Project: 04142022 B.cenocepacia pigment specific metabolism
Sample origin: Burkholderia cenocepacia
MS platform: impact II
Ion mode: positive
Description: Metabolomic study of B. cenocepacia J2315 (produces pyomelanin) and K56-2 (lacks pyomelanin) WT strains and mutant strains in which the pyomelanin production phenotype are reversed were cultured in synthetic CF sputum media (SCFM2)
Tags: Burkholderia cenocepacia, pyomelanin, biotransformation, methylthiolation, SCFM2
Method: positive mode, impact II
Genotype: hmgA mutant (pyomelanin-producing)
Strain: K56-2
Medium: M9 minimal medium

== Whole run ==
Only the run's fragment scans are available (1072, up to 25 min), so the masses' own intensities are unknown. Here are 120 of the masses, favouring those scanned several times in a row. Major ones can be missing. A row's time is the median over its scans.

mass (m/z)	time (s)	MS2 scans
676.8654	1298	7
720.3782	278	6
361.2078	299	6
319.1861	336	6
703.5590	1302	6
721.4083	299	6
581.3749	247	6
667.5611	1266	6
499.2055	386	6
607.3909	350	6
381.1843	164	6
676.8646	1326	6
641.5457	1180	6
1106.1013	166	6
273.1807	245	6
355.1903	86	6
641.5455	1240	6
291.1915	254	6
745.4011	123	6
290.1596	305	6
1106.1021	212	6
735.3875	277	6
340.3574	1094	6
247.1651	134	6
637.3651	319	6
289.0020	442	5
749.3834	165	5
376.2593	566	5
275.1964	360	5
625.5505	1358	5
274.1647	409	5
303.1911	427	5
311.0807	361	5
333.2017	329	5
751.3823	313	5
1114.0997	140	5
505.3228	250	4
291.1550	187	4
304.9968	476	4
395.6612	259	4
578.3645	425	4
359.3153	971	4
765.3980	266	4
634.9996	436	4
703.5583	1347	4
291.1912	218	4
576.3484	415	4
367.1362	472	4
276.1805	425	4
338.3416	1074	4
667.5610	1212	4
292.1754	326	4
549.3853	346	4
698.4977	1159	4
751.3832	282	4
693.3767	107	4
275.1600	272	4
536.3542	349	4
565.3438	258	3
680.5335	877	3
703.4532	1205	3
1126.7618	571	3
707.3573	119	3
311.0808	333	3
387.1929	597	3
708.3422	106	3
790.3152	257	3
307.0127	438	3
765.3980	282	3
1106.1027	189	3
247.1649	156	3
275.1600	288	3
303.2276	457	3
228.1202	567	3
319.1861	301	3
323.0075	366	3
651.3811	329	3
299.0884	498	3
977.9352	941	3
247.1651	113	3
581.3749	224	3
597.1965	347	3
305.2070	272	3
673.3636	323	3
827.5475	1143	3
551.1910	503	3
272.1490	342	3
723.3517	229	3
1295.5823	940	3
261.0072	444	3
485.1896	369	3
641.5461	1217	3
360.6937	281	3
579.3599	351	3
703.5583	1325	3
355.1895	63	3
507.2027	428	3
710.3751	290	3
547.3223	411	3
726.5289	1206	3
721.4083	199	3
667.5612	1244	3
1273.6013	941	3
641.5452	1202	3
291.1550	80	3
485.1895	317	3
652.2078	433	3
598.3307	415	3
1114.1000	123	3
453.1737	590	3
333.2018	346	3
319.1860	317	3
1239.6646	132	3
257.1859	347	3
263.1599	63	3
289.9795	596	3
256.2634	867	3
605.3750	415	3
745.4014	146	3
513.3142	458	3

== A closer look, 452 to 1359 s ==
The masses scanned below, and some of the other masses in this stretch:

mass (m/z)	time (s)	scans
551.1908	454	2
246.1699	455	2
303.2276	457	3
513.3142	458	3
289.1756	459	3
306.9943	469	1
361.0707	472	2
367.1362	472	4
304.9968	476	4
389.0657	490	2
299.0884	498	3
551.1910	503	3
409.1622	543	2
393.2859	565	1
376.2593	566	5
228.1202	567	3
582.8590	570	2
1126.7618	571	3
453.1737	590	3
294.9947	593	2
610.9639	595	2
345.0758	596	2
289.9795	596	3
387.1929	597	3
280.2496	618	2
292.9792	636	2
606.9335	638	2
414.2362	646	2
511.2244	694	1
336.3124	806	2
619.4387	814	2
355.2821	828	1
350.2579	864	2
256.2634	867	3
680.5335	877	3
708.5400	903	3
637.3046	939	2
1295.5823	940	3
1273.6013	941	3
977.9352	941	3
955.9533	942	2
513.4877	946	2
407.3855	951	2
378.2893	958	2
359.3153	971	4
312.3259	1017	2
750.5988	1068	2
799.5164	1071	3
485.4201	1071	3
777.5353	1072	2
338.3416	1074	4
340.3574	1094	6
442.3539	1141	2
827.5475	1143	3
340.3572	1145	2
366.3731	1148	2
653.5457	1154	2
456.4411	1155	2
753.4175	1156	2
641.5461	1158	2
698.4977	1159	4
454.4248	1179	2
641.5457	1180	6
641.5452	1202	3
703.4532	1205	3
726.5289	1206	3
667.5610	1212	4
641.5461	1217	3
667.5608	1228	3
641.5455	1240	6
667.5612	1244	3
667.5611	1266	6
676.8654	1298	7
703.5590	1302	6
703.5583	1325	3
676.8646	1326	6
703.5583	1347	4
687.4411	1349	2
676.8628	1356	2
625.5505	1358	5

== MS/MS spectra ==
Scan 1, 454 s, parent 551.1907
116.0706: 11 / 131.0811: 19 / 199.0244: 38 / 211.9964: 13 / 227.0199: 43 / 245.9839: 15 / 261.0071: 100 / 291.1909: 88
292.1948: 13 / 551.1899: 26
Low-mass fragments fit 116.0706 C5H10NO2+. No formula scored well. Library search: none.

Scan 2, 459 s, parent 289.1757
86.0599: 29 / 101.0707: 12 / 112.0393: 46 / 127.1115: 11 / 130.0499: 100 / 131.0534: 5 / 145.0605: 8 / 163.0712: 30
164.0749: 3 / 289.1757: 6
Peaks explained: 163.0712 C5H11N2O4+, 130.0499 C5H8NO3+, 127.1115 C8H15O+, 112.0393 C5H6NO2+, 101.0707 C4H9N2O+, 86.0599 C4H8NO+. C13H25N2O5+; most likely C13H24N2O5 as [M+H]+. No structure assigned.

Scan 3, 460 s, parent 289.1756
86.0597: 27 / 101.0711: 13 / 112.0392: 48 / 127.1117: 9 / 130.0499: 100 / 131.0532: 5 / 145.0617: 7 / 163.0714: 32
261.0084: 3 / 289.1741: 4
Fragment formulas: 163.0714 C5H11N2O4+, 130.0499 C5H8NO3+, 112.0392 C5H6NO2+, 86.0597 C4H8NO+. C13H25N2O5+; most likely C13H24N2O5 as [M+H]+. No structure assigned.

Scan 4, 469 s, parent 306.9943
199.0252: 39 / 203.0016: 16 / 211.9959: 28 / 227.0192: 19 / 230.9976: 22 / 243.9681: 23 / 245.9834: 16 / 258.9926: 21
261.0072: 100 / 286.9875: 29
Neutral losses: HF to 286.9875. No formula scored well. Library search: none.

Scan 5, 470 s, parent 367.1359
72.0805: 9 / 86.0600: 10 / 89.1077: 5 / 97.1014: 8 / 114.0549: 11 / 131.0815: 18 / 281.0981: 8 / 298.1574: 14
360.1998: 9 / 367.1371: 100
Composition C16H24NaO8+; not identified further. This scan alone may not settle the call.

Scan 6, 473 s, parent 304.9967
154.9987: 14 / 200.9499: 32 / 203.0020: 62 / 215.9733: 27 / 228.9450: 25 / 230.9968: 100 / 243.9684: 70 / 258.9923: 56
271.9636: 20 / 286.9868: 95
Neutral losses: H2O to 286.9868, CH2O2 to 258.9923, C2H2O3 to 230.9968. Assigned ions: 286.9868 C11H11O3S3+, 258.9923 C10H11O2S3+, 230.9968 C9H11OS3+, 228.9450 C8H5O2S3+, 203.0020 C8H11S3+, 200.9499 C7H5OS3+. Tentative composition C11H13O4S3+.
Chance of each structure for C11H12O4S3 [M+H]+: CSC1=C(CC(=O)O)C(=O)C(SC)=C(SC)C1=O (in silico) 12% | something else 88%

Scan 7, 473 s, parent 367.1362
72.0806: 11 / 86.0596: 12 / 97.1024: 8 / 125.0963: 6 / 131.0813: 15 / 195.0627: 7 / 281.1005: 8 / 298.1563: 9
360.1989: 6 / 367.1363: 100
Peaks explained: 281.1005 C12H18NaO6+, 195.0627 C8H12NaO4+, 125.0963 C8H13O+. C16H24NaO8+; most likely C16H24O8 as [M+Na]+. No structure assigned.

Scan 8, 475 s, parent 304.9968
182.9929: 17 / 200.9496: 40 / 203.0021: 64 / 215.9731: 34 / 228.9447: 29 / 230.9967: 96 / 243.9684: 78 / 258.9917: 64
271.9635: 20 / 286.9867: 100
Neutral losses: H2O to 286.9867, CH2O2 to 258.9917, C2H2O3 to 230.9967. Fragments: 286.9867 C11H11O3S3+, 258.9917 C10H11O2S3+, 230.9967 C9H11OS3+, 228.9447 C8H5O2S3+, 203.0021 C8H11S3+, 200.9496 C7H5OS3+. Tentative composition C11H13O4S3+.
Chance of each structure for C11H12O4S3 [M+H]+: CSC1=C(CC(=O)O)C(=O)C(SC)=C(SC)C1=O (in silico) 12% | something else 88%

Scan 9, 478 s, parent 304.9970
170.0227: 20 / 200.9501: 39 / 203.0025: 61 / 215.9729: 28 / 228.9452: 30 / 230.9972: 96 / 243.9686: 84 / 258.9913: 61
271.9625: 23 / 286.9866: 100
Neutral losses: H2O to 286.9866, CH2O2 to 258.9913, C2H2O3 to 230.9972. Fragment formulas: 286.9866 C11H11O3S3+, 258.9913 C10H11O2S3+, 230.9972 C9H11OS3+, 228.9452 C8H5O2S3+, 203.0025 C8H11S3+, 200.9501 C7H5OS3+. Tentative composition C11H13O4S3+.
Chance of each structure for C11H12O4S3 [M+H]+: CSC1=C(CC(=O)O)C(=O)C(SC)=C(SC)C1=O (in silico) 12% | something else 88%

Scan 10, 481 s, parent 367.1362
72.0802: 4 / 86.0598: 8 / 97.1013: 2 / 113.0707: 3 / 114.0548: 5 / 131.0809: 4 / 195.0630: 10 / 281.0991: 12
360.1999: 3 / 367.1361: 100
Composition C16H24NaO8+; not identified further. This scan alone may not settle the call.

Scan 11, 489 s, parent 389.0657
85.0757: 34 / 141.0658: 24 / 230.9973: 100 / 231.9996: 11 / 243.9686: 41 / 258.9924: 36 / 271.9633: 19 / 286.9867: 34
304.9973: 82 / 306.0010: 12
Low-mass fragments fit 141.0658 C6H9N2O2+, 85.0757 C4H9N2+. No formula scored well. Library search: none.

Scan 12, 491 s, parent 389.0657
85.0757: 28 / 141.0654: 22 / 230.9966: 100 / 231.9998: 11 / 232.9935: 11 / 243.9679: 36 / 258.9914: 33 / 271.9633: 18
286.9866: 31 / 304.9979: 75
Low-mass fragments fit 141.0654 C6H9N2O2+, 85.0757 C4H9N2+. No formula scored well. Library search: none.

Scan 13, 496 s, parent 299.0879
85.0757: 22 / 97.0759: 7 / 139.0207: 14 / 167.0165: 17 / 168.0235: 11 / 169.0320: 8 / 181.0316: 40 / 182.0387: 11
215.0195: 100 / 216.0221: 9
Low-mass fragments fit 97.0759 C5H9N2+, 85.0757 C4H9N2+. Tentative formulas, best first: C13H19N2O2S2+ 0.81. If right, neutral C13H18N2O2S2, [M+H]+. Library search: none.

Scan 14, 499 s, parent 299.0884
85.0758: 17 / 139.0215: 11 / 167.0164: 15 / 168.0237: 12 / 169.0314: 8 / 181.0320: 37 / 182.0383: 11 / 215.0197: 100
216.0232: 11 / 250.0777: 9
Tentative composition C13H19N2O2S2+. This scan alone may not settle the call.

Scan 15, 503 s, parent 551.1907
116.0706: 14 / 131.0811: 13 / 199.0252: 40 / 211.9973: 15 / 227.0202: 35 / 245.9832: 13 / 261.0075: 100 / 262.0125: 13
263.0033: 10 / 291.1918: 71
Low-mass fragments fit 116.0706 C5H10NO2+. No formula scored well. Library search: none.

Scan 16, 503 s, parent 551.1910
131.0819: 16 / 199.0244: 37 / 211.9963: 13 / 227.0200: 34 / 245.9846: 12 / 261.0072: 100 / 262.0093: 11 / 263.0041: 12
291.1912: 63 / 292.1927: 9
No formula scored well. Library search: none.

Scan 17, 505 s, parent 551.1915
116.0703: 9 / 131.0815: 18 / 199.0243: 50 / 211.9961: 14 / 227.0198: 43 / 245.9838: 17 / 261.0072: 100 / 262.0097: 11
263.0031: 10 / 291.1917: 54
Low-mass fragments fit 116.0703 C5H10NO2+. No formula scored well. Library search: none.

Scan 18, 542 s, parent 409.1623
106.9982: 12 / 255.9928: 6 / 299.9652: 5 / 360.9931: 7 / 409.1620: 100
Composition C22H26NaO6+; not identified further. Another ion of the same compound would help confirm this.

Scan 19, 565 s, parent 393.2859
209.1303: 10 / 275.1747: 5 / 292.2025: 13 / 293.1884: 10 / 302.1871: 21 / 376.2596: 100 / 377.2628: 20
Neutral losses: NH3 to 376.2596. Peaks explained: 376.2596 C21H34N3O3+, 292.2025 C16H26N3O2+. [M+NH4]+ of C21H33N3O3; best candidate, uncertain: CC(C)(C)C(=O)Nc1cc(NC(=O)C(C)(C)C)cc(NC(=O)C(C)(C)C)c1. Class: Benzene and substituted derivatives.
Chance of each structure for C21H33N3O3 [M+NH4]+: CC(C)(C)C(=O)Nc1cc(NC(=O)C(C)(C)C)cc(NC(=O)C(C)(C)C)c1 67% | N-[3,5-bis(2-methylbutanoylamino)phenyl]-2-methylbutanamide, CCC(C)C(=O)Nc1cc(NC(=O)C(C)CC)cc(NC(=O)C(C)CC)c1 5% | something else 28%

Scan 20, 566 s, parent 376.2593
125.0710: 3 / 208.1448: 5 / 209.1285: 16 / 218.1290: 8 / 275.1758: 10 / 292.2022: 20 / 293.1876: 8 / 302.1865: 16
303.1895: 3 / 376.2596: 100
Appears at about the same time as scan 19, and the two masses fit one molecule, C21H33N3O3, as [M+NH4]+ there and [M+H]+ here. The ion is then C21H34N3O3+.

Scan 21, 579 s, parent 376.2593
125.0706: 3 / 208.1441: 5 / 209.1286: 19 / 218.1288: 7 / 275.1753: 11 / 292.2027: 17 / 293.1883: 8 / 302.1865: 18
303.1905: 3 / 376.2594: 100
This mass peaks at the same time as that of scan 19, and the two masses fit one molecule, C21H33N3O3, as [M+NH4]+ there and [M+H]+ here. Peaks explained: 302.1865 C17H24N3O2+, 292.2027 C16H26N3O2+, 275.1753 C16H23N2O2+, 218.1288 C12H16N3O+, 209.1286 C11H17N2O2+, 208.1441 C11H18N3O+. [M+H]+ of C21H33N3O3, probably CC(C)(C)C(=O)Nc1cc(NC(=O)C(C)(C)C)cc(NC(=O)C(C)(C)C)c1.
Chance of each structure for C21H33N3O3 [M+H]+: CC(C)(C)C(=O)Nc1cc(NC(=O)C(C)(C)C)cc(NC(=O)C(C)(C)C)c1 71% | something else 29%

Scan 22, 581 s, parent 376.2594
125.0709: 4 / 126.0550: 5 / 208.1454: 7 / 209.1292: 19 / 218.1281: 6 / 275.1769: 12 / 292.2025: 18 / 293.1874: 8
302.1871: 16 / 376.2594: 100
This mass peaks at the same time as that of scan 19, and the two masses fit one molecule, C21H33N3O3, as [M+NH4]+ there and [M+H]+ here. Fragments: 302.1871 C17H24N3O2+, 292.2025 C16H26N3O2+, 218.1281 C12H16N3O+, 209.1292 C11H17N2O2+, 126.0550 C6H8NO2+, 125.0709 C6H9N2O+. [M+H]+ of C21H33N3O3, probably CC(C)(C)C(=O)Nc1cc(NC(=O)C(C)(C)C)cc(NC(=O)C(C)(C)C)c1. Class: Benzene and substituted derivatives.
Chance of each structure for C21H33N3O3 [M+H]+: CC(C)(C)C(=O)Nc1cc(NC(=O)C(C)(C)C)cc(NC(=O)C(C)(C)C)c1 70% | something else 30%

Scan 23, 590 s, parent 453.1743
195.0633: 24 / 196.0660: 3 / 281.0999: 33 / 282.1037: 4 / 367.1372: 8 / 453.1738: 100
Fragments: 367.1372 C16H24NaO8+, 281.0999 C12H18NaO6+, 195.0633 C8H12NaO4+. [M+Na]+ of C20H30O10; best candidate, uncertain: CC1CC(=O)OC(C)CC(=O)OC(C)CC(=O)OC(C)CC(=O)OC(C)CC(=O)O1.
Chance of each structure for C20H30O10 [M+Na]+: CC1CC(=O)OC(C)CC(=O)OC(C)CC(=O)OC(C)CC(=O)OC(C)CC(=O)O1 51% | CCC1OC(=O)C(CC)OC(=O)C(CC)OC(=O)C(CC)OC(=O)C(CC)OC1=O 4% | something else 45%

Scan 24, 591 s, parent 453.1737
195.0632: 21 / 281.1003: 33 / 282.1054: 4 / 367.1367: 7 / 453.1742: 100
Assigned ions: 281.1003 C12H18NaO6+, 195.0632 C8H12NaO4+. [M+Na]+ of C20H30O10; best candidate, uncertain: CC1CC(=O)OC(C)CC(=O)OC(C)CC(=O)OC(C)CC(=O)OC(C)CC(=O)O1.
Chance of each structure for C20H30O10 [M+Na]+: CC1CC(=O)OC(C)CC(=O)OC(C)CC(=O)OC(C)CC(=O)OC(C)CC(=O)O1 51% | CCC1OC(=O)C(CC)OC(=O)C(CC)OC(=O)C(CC)OC(=O)C(CC)OC1=O 4% | something else 45%

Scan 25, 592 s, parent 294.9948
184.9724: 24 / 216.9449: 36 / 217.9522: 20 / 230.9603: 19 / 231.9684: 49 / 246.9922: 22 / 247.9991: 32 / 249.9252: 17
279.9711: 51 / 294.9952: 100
Likely inorganic or metal-containing ion.

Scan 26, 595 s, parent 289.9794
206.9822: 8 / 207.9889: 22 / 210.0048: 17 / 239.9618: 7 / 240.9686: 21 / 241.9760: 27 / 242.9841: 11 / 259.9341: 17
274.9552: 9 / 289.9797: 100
Likely inorganic or metal-containing ion.

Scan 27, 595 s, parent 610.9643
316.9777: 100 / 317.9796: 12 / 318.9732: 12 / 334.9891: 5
Likely inorganic or metal-containing ion.

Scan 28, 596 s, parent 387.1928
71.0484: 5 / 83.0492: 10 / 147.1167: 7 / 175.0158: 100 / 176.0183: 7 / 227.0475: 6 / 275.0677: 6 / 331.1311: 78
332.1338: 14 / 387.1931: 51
Neutral losses: C4H8 to 331.1311. Assigned product ions: 331.1311 C15H24O6P+, 175.0158 C6H8O4P+. Tentative composition C19H32O6P+.
Chance of each structure for C19H31O6P [M+H]+: CC(C)(C)c1ccc(OP2(=O)OCC(CO)(CO)CO2)c(C(C)(C)C)c1 (in silico) 18% | something else 82%

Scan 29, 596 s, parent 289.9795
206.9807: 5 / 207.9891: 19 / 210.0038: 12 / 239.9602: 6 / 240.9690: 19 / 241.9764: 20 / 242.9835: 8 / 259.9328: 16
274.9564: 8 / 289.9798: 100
Likely inorganic or metal-containing ion.

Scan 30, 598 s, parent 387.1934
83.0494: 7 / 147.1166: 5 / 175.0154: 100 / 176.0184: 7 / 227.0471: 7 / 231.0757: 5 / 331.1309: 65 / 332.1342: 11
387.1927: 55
Neutral losses: C4H8 to 331.1309. Assigned ions: 331.1309 C15H24O6P+, 175.0154 C6H8O4P+, 83.0494 C5H7O+. Tentative composition C19H32O6P+.
Chance of each structure for C19H31O6P [M+H]+: CC(C)(C)c1ccc(OP2(=O)OCC(CO)(CO)CO2)c(C(C)(C)C)c1 (in silico) 18% | something else 82%

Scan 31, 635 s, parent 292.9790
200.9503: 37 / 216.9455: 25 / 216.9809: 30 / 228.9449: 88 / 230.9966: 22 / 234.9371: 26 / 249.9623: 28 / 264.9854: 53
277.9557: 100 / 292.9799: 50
Likely inorganic or metal-containing ion.

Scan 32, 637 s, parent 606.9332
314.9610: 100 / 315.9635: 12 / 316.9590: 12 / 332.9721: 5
Likely inorganic or metal-containing ion.

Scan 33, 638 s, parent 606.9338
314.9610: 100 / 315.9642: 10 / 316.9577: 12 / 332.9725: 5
Likely inorganic or metal-containing ion.

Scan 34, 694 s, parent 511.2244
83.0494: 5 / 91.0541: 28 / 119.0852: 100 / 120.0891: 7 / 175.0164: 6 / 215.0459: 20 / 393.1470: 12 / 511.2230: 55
Low-mass fragments fit 119.0852 C9H11+, 91.0541 C7H7+. Tentative formulas, best first: C19H35N4O12+ 0.20. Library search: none.

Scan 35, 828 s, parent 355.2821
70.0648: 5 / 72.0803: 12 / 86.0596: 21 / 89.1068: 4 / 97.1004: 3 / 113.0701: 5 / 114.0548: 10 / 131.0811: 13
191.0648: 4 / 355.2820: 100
Low-mass fragments fit 114.0548 C5H8NO2+, 89.1068 C4H13N2+, 86.0596 C4H8NO+, 72.0803 C4H10N+, 70.0648 C4H8N+. No formula scored well. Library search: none.

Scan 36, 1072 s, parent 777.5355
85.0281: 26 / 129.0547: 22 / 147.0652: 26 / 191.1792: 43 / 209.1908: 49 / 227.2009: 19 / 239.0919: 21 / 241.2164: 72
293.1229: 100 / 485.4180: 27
Fragment formulas: 293.1229 C12H21O8+, 241.2164 C15H29O2+, 209.1908 C14H25O+. C41H77O13+; most likely C41H76O13 as [M+H]+. No structure assigned.

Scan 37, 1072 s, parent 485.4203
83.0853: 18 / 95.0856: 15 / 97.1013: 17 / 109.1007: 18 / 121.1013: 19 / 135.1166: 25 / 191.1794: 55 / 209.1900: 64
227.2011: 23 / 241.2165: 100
Assigned product ions: 241.2165 C15H29O2+, 227.2011 C14H27O2+, 209.1900 C14H25O+, 191.1794 C14H23+, 135.1166 C10H15+, 121.1013 C9H13+. Tentative composition C29H57O5+.

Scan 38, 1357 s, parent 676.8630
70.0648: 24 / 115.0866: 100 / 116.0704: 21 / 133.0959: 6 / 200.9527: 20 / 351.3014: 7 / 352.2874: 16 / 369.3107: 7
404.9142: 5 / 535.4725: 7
Low-mass fragments fit 116.0704 C5H10NO2+, 115.0866 C5H11N2O+, 70.0648 C4H8N+. No formula scored well. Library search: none.

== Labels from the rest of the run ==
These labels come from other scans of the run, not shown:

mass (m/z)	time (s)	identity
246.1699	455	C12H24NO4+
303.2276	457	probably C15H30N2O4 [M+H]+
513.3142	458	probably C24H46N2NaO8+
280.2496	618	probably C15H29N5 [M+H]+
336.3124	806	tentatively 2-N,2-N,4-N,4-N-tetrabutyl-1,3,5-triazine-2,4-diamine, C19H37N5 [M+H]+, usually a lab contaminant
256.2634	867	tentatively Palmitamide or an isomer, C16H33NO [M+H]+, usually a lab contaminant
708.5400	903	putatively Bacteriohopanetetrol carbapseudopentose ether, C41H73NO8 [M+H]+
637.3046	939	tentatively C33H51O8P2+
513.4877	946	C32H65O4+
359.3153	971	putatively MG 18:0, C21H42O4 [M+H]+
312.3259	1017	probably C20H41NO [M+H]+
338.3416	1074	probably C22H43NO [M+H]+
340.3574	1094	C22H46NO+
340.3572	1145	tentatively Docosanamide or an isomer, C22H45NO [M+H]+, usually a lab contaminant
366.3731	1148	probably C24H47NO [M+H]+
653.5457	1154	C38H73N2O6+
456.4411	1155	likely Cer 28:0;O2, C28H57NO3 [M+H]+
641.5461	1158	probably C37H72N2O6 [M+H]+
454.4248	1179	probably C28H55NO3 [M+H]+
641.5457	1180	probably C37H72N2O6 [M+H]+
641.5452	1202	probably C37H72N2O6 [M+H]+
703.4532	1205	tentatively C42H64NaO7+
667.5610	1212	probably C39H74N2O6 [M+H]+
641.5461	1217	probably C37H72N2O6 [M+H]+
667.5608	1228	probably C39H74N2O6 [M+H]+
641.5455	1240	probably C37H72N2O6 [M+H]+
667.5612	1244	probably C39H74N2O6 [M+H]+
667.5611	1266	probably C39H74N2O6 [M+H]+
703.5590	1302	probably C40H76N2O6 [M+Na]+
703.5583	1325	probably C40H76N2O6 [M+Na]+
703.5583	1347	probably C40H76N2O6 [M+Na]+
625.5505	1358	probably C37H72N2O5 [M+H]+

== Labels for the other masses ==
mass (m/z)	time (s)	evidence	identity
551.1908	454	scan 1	unknown
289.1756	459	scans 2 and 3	probably C13H24N2O5 [M+H]+
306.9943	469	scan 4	unknown
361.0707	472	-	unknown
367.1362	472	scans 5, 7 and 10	probably C16H24O8 [M+Na]+
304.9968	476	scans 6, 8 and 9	tentatively C11H13O4S3+
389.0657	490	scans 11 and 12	unknown
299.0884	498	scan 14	tentatively C13H19N2O2S2+
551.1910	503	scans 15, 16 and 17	unknown
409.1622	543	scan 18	probably C22H26NaO6+
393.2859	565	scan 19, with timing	probably [M+NH4]+ of the molecule that gives 376.2593 (C21H33N3O3), usually a lab contaminant
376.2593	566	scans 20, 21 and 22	likely CC(C)(C)C(=O)Nc1cc(NC(=O)C(C)(C)C)cc(NC(=O)C(C)(C)C)c1, C21H33N3O3 [M+H]+, usually a lab contaminant
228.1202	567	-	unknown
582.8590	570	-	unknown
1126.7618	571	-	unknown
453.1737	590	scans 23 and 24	tentatively CC1CC(=O)OC(C)CC(=O)OC(C)CC(=O)OC(C)CC(=O)OC(C)CC(=O)O1, C20H30O10 [M+Na]+, usually a lab contaminant
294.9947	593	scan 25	probably an inorganic or metal-containing ion
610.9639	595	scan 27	probably an inorganic or metal-containing ion
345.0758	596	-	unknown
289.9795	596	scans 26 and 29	probably an inorganic or metal-containing ion
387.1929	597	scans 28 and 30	tentatively C19H32O6P+
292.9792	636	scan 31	probably an inorganic or metal-containing ion
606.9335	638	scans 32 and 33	probably an inorganic or metal-containing ion
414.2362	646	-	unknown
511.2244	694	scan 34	unknown
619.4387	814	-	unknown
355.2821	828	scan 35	unknown
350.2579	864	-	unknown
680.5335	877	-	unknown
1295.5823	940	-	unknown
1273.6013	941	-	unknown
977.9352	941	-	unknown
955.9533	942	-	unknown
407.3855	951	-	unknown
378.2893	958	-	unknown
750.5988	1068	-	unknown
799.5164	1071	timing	probably [M+Na]+ of the molecule that gives 777.5353 (C41H76O13)
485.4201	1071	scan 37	tentatively C29H57O5+
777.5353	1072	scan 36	probably C41H76O13 [M+H]+
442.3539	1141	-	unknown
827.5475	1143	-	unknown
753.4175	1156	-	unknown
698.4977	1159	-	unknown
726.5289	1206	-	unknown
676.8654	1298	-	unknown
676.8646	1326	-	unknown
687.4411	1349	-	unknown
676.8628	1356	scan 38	unknown

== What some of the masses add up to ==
- At 566 s, 2 masses probably come from one molecule, likely CC(C)(C)C(=O)Nc1cc(NC(=O)C(C)(C)C)cc(NC(=O)C(C)(C)C)c1 (C21H33N3O3), usually a lab contaminant: 376.2593 [M+H]+ and 393.2859 [M+NH4]+.
- At 1072 s, 2 masses probably come from one molecule, C41H76O13: 777.5353 [M+H]+ and 799.5164 [M+Na]+.